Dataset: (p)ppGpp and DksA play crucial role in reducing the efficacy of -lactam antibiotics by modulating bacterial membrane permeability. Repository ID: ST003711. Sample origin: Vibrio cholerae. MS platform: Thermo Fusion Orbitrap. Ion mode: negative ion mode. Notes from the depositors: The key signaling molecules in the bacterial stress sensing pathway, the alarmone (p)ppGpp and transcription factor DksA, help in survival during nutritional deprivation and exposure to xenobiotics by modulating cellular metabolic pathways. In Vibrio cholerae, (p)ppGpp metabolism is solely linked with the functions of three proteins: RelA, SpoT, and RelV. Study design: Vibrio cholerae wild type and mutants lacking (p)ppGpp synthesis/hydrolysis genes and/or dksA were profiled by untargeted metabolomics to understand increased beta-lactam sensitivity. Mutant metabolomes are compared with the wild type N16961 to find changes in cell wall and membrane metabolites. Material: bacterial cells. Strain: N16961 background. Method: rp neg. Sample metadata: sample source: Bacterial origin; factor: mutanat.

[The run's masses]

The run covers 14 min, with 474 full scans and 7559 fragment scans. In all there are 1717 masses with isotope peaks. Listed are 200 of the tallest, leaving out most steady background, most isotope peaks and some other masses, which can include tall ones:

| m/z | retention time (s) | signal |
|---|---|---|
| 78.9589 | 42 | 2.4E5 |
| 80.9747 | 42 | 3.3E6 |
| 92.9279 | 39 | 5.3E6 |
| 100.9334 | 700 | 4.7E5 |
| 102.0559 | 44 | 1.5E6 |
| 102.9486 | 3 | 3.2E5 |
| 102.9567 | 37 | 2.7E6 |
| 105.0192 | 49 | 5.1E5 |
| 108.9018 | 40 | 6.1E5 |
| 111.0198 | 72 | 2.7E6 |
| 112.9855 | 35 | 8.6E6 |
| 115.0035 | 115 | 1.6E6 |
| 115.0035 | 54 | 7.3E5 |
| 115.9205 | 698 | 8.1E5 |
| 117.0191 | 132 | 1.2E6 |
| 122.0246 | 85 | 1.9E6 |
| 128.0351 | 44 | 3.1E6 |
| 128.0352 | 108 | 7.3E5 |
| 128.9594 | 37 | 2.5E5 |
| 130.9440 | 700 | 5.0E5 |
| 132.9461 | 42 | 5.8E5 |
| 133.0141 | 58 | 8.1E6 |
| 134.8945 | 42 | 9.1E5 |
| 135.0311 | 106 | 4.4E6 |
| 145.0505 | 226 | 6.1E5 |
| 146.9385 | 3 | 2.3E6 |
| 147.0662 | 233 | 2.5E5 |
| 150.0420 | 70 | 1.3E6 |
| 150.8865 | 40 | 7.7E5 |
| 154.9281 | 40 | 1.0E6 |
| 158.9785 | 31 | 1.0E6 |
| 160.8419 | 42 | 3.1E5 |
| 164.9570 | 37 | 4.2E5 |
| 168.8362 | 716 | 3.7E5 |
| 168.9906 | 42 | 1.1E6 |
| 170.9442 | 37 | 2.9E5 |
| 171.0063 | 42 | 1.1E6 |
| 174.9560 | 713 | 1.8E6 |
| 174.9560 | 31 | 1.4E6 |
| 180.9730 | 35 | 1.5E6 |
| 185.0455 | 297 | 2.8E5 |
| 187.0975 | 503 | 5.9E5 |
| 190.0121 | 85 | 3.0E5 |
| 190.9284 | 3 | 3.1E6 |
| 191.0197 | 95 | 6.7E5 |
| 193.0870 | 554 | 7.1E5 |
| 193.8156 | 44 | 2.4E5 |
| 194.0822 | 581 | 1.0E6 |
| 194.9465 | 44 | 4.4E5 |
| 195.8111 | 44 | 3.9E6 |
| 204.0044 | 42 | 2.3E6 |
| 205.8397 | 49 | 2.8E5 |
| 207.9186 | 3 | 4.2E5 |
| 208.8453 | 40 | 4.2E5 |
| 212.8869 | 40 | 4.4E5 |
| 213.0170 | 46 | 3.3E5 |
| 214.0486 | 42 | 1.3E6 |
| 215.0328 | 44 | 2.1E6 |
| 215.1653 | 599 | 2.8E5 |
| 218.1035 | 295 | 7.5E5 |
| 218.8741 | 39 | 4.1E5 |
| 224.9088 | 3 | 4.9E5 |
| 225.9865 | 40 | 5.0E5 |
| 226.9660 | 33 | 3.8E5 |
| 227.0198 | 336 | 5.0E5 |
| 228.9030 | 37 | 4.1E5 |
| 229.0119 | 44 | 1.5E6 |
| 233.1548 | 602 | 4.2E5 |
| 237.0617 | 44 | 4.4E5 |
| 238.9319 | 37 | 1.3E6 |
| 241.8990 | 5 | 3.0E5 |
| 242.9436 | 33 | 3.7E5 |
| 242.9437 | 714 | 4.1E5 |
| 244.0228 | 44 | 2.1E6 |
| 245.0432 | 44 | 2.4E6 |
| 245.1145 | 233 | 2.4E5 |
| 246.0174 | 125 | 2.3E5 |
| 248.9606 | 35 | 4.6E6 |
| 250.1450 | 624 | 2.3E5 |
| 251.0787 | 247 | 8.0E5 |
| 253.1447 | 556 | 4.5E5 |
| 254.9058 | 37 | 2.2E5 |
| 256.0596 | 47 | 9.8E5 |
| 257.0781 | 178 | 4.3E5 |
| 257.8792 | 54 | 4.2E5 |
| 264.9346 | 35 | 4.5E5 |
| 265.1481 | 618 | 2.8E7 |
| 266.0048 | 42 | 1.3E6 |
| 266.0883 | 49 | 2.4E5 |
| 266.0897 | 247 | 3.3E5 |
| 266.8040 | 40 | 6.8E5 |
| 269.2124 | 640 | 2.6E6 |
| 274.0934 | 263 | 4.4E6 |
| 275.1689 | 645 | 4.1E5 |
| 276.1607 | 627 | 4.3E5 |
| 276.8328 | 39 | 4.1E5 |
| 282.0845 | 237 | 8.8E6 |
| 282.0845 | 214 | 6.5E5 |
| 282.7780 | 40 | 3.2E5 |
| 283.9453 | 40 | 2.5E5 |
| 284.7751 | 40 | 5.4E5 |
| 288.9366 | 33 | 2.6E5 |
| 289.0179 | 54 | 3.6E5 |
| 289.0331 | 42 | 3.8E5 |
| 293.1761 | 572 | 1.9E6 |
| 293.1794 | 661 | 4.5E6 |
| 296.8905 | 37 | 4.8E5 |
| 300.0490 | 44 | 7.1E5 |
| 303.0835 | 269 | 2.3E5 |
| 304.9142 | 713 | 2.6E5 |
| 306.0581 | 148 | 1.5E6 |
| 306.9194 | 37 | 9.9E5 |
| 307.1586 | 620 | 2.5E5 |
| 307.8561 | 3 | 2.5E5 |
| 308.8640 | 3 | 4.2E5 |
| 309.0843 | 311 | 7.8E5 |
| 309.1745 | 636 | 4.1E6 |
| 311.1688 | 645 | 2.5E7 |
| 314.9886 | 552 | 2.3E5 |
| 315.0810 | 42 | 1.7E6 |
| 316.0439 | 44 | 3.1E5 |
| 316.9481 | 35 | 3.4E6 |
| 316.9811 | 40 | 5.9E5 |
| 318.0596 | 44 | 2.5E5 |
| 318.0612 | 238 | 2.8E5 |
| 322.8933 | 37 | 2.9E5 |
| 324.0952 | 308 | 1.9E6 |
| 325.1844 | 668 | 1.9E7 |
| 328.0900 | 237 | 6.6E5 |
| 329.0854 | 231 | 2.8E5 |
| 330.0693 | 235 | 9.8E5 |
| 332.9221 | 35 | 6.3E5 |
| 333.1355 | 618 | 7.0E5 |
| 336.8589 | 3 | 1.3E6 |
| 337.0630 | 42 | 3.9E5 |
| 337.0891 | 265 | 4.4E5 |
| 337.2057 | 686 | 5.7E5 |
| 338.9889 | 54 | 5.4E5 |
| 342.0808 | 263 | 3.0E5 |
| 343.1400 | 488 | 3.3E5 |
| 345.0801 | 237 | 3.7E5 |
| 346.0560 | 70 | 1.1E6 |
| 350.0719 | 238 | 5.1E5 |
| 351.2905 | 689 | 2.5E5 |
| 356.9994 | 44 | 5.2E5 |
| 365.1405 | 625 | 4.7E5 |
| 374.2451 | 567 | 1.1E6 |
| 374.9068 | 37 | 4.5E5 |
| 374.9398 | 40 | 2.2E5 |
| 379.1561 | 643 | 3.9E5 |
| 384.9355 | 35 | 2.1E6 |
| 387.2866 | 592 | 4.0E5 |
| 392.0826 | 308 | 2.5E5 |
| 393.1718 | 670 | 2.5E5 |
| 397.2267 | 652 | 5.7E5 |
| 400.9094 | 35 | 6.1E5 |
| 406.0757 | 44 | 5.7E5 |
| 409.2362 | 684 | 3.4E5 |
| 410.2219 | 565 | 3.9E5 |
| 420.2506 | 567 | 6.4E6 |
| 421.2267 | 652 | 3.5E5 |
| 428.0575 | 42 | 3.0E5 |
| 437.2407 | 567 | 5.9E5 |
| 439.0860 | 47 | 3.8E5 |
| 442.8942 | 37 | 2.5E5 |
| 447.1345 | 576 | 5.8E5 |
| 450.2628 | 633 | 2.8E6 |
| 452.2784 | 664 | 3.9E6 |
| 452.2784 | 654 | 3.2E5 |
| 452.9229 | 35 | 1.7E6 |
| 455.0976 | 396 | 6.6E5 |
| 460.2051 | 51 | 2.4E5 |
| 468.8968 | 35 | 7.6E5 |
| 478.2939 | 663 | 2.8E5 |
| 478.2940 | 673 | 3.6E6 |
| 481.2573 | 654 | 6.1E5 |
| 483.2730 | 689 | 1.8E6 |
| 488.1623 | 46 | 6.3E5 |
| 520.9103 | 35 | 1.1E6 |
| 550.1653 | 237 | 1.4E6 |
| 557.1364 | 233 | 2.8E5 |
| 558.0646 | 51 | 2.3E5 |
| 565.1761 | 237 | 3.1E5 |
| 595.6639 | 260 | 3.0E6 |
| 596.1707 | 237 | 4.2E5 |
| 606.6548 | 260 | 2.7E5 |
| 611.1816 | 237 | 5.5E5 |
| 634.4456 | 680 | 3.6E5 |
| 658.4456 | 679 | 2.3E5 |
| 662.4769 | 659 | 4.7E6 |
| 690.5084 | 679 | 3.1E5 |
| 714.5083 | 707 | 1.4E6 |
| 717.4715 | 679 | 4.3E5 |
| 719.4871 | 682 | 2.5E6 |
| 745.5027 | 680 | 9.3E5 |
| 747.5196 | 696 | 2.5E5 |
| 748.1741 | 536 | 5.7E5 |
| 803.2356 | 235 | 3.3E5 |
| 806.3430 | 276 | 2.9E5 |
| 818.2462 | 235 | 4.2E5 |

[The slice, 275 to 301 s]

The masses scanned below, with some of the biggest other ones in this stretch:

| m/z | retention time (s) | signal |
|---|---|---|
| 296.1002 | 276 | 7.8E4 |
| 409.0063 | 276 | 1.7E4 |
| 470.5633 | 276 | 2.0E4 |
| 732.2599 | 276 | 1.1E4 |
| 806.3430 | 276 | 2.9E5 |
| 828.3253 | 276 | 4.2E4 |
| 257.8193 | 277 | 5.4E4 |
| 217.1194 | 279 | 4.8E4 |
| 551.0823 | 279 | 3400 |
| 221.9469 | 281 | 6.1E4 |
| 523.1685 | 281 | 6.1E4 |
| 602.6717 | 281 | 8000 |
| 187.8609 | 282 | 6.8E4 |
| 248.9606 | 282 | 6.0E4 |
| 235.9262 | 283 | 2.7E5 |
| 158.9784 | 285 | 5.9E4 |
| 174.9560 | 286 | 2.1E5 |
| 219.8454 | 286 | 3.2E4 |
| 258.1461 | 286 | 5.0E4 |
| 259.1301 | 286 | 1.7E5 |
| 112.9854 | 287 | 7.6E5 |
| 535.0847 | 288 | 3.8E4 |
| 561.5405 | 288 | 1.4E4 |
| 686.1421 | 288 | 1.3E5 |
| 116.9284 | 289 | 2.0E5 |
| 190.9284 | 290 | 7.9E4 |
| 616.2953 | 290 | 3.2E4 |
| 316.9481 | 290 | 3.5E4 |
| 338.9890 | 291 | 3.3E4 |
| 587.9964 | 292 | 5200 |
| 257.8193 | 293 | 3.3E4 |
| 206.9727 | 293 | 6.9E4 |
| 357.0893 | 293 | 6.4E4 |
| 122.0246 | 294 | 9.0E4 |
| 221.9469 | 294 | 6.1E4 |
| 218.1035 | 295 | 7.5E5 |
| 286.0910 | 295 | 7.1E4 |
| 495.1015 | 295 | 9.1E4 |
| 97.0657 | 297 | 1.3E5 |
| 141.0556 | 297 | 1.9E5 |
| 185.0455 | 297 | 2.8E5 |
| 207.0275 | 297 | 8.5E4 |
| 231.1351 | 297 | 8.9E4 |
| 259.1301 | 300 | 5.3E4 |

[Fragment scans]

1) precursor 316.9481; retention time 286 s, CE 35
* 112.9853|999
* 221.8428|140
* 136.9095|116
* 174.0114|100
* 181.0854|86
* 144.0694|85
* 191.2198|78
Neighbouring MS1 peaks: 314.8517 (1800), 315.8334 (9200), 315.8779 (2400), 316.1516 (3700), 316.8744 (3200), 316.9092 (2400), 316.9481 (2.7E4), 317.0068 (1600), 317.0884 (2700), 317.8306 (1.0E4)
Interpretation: Reads as inorganic or metal-containing ion. Estimated probability 0.80.

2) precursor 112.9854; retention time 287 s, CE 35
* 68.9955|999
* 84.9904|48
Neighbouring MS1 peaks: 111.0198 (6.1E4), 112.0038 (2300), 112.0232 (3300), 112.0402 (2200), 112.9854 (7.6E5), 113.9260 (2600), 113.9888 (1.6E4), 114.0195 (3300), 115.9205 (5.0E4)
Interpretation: [M-H]- of C2HF3O2; best candidate, uncertain: Trifluoroacetic acid, O=C(O)C(F)(F)F. Estimated probability 0.60.
Peak formulas, by exact mass: m/z 68.9955 CF3-; m/z 84.9904 CF3O-
Possible structures for C2HF3O2 [M-H]- (probability): Trifluoroacetic acid, O=C(O)C(F)(F)F (0.60); other (0.40)

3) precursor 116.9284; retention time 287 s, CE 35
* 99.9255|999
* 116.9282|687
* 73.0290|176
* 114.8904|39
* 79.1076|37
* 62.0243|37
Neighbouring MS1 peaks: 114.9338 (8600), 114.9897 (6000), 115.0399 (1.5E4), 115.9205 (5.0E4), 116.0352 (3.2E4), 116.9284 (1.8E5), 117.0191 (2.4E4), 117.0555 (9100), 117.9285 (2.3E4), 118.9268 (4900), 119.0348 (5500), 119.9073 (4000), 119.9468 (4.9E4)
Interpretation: Reads as inorganic or metal-containing ion. This scan alone may not settle the call. Estimated probability 0.78.

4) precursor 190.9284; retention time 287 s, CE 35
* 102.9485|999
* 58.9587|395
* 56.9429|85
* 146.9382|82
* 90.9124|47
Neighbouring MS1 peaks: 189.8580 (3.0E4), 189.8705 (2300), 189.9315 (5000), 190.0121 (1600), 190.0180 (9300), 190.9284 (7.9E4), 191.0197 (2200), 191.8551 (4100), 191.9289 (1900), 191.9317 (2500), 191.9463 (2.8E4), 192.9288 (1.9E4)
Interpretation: Reads as inorganic or metal-containing ion. Estimated probability 0.80.

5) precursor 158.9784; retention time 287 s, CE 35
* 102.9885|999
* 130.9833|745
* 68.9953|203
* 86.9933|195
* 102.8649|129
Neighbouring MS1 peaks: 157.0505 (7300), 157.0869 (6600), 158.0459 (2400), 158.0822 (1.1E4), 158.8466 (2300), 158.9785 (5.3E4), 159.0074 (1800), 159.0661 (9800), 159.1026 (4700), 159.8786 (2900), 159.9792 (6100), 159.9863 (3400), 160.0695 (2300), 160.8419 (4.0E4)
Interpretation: Likely magnesium adduct ion: MgC3H3O6-. Estimated probability 0.86.

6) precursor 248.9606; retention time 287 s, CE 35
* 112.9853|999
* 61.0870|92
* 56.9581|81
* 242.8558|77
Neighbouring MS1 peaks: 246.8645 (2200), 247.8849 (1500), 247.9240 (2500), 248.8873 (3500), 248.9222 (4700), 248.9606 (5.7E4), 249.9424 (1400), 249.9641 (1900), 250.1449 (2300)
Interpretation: Reads as inorganic or metal-containing ion. Estimated probability 0.65.

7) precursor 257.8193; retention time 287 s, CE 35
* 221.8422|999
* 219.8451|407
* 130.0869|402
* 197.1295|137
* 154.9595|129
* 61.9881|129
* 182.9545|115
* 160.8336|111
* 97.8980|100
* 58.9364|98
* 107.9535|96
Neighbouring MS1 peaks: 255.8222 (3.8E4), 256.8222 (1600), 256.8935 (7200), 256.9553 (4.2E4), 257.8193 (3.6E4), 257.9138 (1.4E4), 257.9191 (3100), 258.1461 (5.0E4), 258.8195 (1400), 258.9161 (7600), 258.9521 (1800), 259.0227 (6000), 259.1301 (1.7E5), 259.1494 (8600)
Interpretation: Reads as inorganic or metal-containing ion. This scan alone may not settle the call. Estimated probability 0.78. The spectrum may be mixed.

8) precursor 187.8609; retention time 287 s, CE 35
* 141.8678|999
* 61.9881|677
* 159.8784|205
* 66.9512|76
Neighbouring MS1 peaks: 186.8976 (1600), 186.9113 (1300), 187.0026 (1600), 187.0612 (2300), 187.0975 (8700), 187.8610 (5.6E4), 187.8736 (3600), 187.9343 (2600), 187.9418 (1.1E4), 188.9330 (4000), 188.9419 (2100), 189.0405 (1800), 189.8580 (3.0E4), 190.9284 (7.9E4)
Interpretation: Reads as inorganic or metal-containing ion. This scan alone may not settle the call. Estimated probability 0.78.

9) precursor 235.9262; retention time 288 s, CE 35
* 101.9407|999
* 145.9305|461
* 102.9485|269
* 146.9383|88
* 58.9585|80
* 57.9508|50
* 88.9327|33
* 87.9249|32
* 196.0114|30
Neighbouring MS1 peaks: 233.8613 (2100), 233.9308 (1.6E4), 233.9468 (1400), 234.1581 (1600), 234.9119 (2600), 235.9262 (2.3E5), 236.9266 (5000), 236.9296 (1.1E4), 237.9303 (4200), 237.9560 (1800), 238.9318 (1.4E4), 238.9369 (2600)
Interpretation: Reads as inorganic or metal-containing ion. Estimated probability 0.80.

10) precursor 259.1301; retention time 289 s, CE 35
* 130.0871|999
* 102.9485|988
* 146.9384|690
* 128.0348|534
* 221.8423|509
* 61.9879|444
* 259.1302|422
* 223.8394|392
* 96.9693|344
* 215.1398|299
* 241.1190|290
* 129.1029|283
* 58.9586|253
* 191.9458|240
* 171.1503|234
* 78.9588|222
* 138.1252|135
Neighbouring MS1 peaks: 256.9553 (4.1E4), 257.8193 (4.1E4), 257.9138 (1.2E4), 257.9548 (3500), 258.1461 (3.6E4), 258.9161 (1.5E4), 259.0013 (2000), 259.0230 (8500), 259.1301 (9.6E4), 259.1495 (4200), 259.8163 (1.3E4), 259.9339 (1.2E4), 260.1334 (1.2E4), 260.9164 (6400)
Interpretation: Composition C11H19N2O5-; not identified further. Some main peaks are unassigned, so the spectrum may be mixed.

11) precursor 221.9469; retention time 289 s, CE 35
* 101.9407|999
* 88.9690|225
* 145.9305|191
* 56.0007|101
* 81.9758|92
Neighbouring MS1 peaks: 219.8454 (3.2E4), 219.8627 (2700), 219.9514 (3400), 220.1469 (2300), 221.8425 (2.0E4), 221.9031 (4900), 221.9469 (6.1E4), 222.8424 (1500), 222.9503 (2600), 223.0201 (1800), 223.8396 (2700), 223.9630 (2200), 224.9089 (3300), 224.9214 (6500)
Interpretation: Reads as inorganic or metal-containing ion. Estimated probability 0.65.

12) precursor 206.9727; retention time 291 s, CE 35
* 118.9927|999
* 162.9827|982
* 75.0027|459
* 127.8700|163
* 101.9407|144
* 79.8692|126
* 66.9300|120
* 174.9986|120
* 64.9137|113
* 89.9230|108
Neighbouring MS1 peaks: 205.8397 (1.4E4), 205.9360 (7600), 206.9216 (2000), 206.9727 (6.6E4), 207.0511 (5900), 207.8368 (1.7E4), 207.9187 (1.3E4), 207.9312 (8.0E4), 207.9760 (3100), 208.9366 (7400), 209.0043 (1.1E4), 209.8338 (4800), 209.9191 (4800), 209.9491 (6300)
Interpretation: Reads as inorganic or metal-containing ion. This scan alone may not settle the call. Estimated probability 0.78.

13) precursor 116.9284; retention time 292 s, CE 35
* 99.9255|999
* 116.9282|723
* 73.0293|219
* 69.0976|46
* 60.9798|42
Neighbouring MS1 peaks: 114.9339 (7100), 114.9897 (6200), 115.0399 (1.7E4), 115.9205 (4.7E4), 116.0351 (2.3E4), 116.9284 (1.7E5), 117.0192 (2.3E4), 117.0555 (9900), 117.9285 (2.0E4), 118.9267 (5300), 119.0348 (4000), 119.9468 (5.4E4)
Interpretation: Reads as inorganic or metal-containing ion. Estimated probability 0.65.

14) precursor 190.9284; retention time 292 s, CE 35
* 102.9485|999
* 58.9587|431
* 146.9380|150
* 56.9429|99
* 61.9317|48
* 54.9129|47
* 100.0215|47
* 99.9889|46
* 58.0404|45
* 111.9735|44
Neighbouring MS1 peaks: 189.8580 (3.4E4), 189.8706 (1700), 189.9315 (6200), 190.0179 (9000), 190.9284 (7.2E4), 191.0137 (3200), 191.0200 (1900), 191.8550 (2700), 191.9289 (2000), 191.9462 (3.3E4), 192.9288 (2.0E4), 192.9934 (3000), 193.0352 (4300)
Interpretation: Reads as inorganic or metal-containing ion. Estimated probability 0.80.

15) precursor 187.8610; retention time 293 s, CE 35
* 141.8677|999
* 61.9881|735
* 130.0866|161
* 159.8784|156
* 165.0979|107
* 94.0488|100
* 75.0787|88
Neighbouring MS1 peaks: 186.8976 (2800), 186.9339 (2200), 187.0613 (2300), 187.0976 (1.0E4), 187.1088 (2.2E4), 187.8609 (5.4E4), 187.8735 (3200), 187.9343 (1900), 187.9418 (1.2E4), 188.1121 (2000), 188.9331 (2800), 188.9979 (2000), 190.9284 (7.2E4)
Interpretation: Reads as inorganic or metal-containing ion. Estimated probability 0.80.

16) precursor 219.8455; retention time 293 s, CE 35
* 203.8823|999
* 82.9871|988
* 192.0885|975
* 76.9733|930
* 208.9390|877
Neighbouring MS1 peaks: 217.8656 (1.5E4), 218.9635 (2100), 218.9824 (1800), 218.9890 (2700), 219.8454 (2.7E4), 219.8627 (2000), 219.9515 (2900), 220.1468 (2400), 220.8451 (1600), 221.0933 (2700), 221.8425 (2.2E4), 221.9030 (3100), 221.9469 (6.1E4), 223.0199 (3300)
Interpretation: Reads as inorganic or metal-containing ion. Estimated probability 0.65.

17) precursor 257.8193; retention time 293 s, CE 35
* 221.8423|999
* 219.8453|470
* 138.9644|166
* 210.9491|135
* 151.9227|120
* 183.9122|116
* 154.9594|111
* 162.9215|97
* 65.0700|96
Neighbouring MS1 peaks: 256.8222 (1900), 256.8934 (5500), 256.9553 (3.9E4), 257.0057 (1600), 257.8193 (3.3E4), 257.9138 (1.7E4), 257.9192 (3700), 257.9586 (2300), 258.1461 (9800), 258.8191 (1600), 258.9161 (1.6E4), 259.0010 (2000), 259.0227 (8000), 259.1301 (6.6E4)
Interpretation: Reads as inorganic or metal-containing ion. Estimated probability 0.80. The spectrum may be mixed.

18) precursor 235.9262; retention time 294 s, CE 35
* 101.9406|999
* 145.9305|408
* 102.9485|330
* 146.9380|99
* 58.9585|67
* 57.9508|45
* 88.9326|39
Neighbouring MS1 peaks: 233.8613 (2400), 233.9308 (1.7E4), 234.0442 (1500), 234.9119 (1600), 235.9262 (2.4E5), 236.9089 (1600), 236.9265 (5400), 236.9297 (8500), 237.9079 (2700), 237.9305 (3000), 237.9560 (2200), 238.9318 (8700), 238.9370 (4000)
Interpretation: Reads as inorganic or metal-containing ion. Estimated probability 0.80.

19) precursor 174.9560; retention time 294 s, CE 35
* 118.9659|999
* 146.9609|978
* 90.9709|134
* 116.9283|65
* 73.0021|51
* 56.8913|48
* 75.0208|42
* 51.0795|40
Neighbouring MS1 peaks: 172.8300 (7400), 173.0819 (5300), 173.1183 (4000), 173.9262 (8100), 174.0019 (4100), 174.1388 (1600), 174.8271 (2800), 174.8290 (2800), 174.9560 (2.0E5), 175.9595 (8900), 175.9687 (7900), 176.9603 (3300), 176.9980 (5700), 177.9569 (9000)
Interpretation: Likely calcium adduct ion: CaC3H3O6-. Estimated probability 0.89.

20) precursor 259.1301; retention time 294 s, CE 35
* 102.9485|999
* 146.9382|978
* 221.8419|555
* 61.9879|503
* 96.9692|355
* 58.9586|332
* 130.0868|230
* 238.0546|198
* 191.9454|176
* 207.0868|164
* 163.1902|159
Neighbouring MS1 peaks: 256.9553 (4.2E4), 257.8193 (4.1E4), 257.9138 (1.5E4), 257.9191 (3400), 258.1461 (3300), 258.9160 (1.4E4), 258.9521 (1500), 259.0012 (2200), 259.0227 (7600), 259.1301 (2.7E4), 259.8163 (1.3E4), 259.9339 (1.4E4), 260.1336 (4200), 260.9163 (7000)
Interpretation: Composition C11H19N2O5-; not identified further. This scan alone may not settle the call. Some main peaks are unassigned, so the spectrum may be mixed. The spectrum may be mixed.

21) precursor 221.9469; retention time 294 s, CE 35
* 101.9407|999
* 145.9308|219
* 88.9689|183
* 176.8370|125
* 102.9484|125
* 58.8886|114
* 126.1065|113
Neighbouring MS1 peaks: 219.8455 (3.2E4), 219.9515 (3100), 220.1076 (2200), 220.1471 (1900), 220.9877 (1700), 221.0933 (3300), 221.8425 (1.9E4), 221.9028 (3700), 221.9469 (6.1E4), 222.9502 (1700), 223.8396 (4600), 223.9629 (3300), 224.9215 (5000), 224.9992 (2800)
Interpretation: Reads as inorganic or metal-containing ion. Estimated probability 0.80.

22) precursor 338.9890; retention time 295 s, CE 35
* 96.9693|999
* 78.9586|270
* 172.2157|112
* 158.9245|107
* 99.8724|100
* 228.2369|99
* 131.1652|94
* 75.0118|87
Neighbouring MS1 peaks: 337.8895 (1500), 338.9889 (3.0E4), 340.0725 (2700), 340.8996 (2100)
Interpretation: Ion C6H13O12P2-, likely [M-H]- of C6H14O12P2; structure open. Estimated probability 0.86. Likely class: Organooxygen compounds. This scan alone may not settle the call.
Peak formulas, by exact mass: m/z 78.9586 O3P-; m/z 96.9693 H2O4P-
Possible structures for C6H14O12P2 [M-H]- (probability): Fosfructose, O=P(O)(O)OCC1OC(O)(COP(=O)(O)O)C(O)C1O (0.25); 1,6-di-O-phosphono-fructose, O=C(COP(=O)(O)O)C(O)C(O)C(O)COP(=O)(O)O (0.15); Fructose 2,6-bisphosphate, O=P(O)(O)OCC1OC(CO)(OP(=O)(O)O)C(O)C1O (0.09); Glucose-1,6-diphosphate, O=P(O)(O)OCC1OC(OP(=O)(O)O)C(O)C(O)C1O (0.09); O=CC(O)(COP(=O)(O)O)C(O)C(O)COP(=O)(O)O (0.06); other (0.36)

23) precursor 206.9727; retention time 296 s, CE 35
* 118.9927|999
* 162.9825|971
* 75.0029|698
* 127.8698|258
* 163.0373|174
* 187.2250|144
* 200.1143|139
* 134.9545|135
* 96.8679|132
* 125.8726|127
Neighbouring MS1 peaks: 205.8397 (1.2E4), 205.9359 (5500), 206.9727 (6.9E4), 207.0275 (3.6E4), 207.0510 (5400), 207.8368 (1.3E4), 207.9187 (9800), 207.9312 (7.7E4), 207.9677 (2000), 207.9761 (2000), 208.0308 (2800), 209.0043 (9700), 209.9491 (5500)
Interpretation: Reads as inorganic or metal-containing ion. This scan alone may not settle the call. Estimated probability 0.78.

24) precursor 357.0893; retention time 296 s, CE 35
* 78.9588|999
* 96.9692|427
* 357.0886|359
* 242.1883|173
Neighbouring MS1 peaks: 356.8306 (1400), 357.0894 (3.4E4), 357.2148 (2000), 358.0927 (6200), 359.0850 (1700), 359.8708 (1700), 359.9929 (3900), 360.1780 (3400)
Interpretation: [M-H]- of C11H23N2O7PS; best candidate, uncertain: Phosphopantetheine, CC(C)(COP(=O)(O)O)C(O)C(=O)NCCC(=O)NCCS. Estimated probability 0.66.
Peak formulas, by exact mass: m/z 78.9588 O3P-; m/z 96.9692 H2O4P-; m/z 357.0886 C11H22N2O7PS- (precursor)
Possible structures for C11H23N2O7PS [M-H]- (probability): Phosphopantetheine, CC(C)(COP(=O)(O)O)C(O)C(=O)NCCC(=O)NCCS (0.66); CC(C)(CO)C(OP(=O)(O)O)C(=O)NCCC(=O)NCCS (0.06); other (0.28)

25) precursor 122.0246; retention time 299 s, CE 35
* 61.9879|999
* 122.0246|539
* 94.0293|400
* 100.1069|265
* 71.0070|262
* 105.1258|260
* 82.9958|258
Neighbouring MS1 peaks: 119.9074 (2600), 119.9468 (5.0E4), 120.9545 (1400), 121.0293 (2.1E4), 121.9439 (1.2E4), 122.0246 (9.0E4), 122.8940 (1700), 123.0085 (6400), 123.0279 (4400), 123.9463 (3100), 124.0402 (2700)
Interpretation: Composition C6H4NO2-; not identified further. This scan alone may not settle the call. Some main peaks are unassigned, so the spectrum may be mixed.

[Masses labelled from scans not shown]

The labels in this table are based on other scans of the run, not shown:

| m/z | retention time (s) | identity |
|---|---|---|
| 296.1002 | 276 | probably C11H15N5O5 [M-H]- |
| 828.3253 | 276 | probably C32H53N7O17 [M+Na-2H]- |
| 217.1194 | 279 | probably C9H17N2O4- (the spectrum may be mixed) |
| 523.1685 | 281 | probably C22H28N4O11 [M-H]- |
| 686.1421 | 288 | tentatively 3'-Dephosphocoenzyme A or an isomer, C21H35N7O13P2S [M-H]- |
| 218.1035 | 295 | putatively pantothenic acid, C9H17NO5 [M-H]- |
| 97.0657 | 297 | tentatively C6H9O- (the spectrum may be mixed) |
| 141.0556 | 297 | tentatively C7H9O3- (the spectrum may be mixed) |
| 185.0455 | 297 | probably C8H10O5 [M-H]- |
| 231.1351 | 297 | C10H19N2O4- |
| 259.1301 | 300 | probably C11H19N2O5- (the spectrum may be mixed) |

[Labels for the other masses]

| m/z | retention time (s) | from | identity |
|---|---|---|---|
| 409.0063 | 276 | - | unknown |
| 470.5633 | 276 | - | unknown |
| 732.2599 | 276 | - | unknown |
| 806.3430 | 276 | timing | probably [M-H]- of the molecule that gives 828.3253 (C32H53N7O17) |
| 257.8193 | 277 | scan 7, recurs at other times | probably an inorganic or metal-containing ion (perhaps background, or a peak's tail) |
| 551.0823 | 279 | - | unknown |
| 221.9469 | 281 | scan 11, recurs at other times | probably an inorganic or metal-containing ion (perhaps background, or a peak's tail) |
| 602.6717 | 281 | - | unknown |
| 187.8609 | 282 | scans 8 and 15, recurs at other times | probably an inorganic or metal-containing ion (perhaps background, or a peak's tail) |
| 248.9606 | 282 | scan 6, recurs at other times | probably an inorganic or metal-containing ion (perhaps background, or a peak's tail) |
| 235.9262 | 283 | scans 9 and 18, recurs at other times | probably an inorganic or metal-containing ion (perhaps background, or a peak's tail) |
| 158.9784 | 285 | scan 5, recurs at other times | probably a magnesium adduct ion (perhaps background, or a peak's tail) |
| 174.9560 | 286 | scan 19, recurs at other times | probably a calcium adduct ion (perhaps background, or a peak's tail) |
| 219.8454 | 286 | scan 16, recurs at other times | probably an inorganic or metal-containing ion (perhaps background, or a peak's tail) |
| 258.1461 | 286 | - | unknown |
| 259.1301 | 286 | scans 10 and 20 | probably C11H19N2O5- (the spectrum may be mixed) |
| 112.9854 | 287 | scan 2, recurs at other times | tentatively Trifluoroacetic acid, C2HF3O2 [M-H]-, usually a lab contaminant (perhaps background, or a peak's tail) |
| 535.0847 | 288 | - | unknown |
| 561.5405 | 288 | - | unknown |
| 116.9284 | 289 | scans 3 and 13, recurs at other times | probably an inorganic or metal-containing ion (perhaps background, or a peak's tail) |
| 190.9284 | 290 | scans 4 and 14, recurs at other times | probably an inorganic or metal-containing ion (perhaps background, or a peak's tail) |
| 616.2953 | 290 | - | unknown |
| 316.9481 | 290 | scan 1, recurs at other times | probably an inorganic or metal-containing ion (perhaps background, or a peak's tail) |
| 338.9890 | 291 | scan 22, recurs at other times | probably C6H14O12P2 [M-H]- (perhaps background, or a peak's tail) |
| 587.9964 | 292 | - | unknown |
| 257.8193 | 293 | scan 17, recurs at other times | probably an inorganic or metal-containing ion (perhaps background, or a peak's tail) |
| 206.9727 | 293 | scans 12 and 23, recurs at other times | probably an inorganic or metal-containing ion (perhaps background, or a peak's tail) |
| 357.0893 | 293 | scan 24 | tentatively Phosphopantetheine, C11H23N2O7PS [M-H]- |
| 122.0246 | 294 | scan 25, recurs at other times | probably C6H4NO2- (the spectrum may be mixed) (perhaps background, or a peak's tail) |
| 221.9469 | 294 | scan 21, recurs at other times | probably an inorganic or metal-containing ion (perhaps background, or a peak's tail) |
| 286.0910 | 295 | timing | probably [M-H+HCOONa]- of the molecule that gives 218.1035 (putatively pantothenic acid) |
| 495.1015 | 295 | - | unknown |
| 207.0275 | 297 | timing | probably [M+Na-2H]- of the molecule that gives 185.0455 (C8H10O5) |

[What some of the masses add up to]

- At 276 s, 2 masses probably come from one molecule, C32H53N7O17: 828.3253 [M+Na-2H]- and 806.3430 [M-H]-.
- At 295 s, 2 masses probably come from one molecule, putatively pantothenic acid (C9H17NO5): 218.1035 [M-H]- and 286.0910 [M-H+HCOONa]-.
- At 297 s, 2 masses probably come from one molecule, C8H10O5: 185.0455 [M-H]- and 207.0275 [M+Na-2H]-.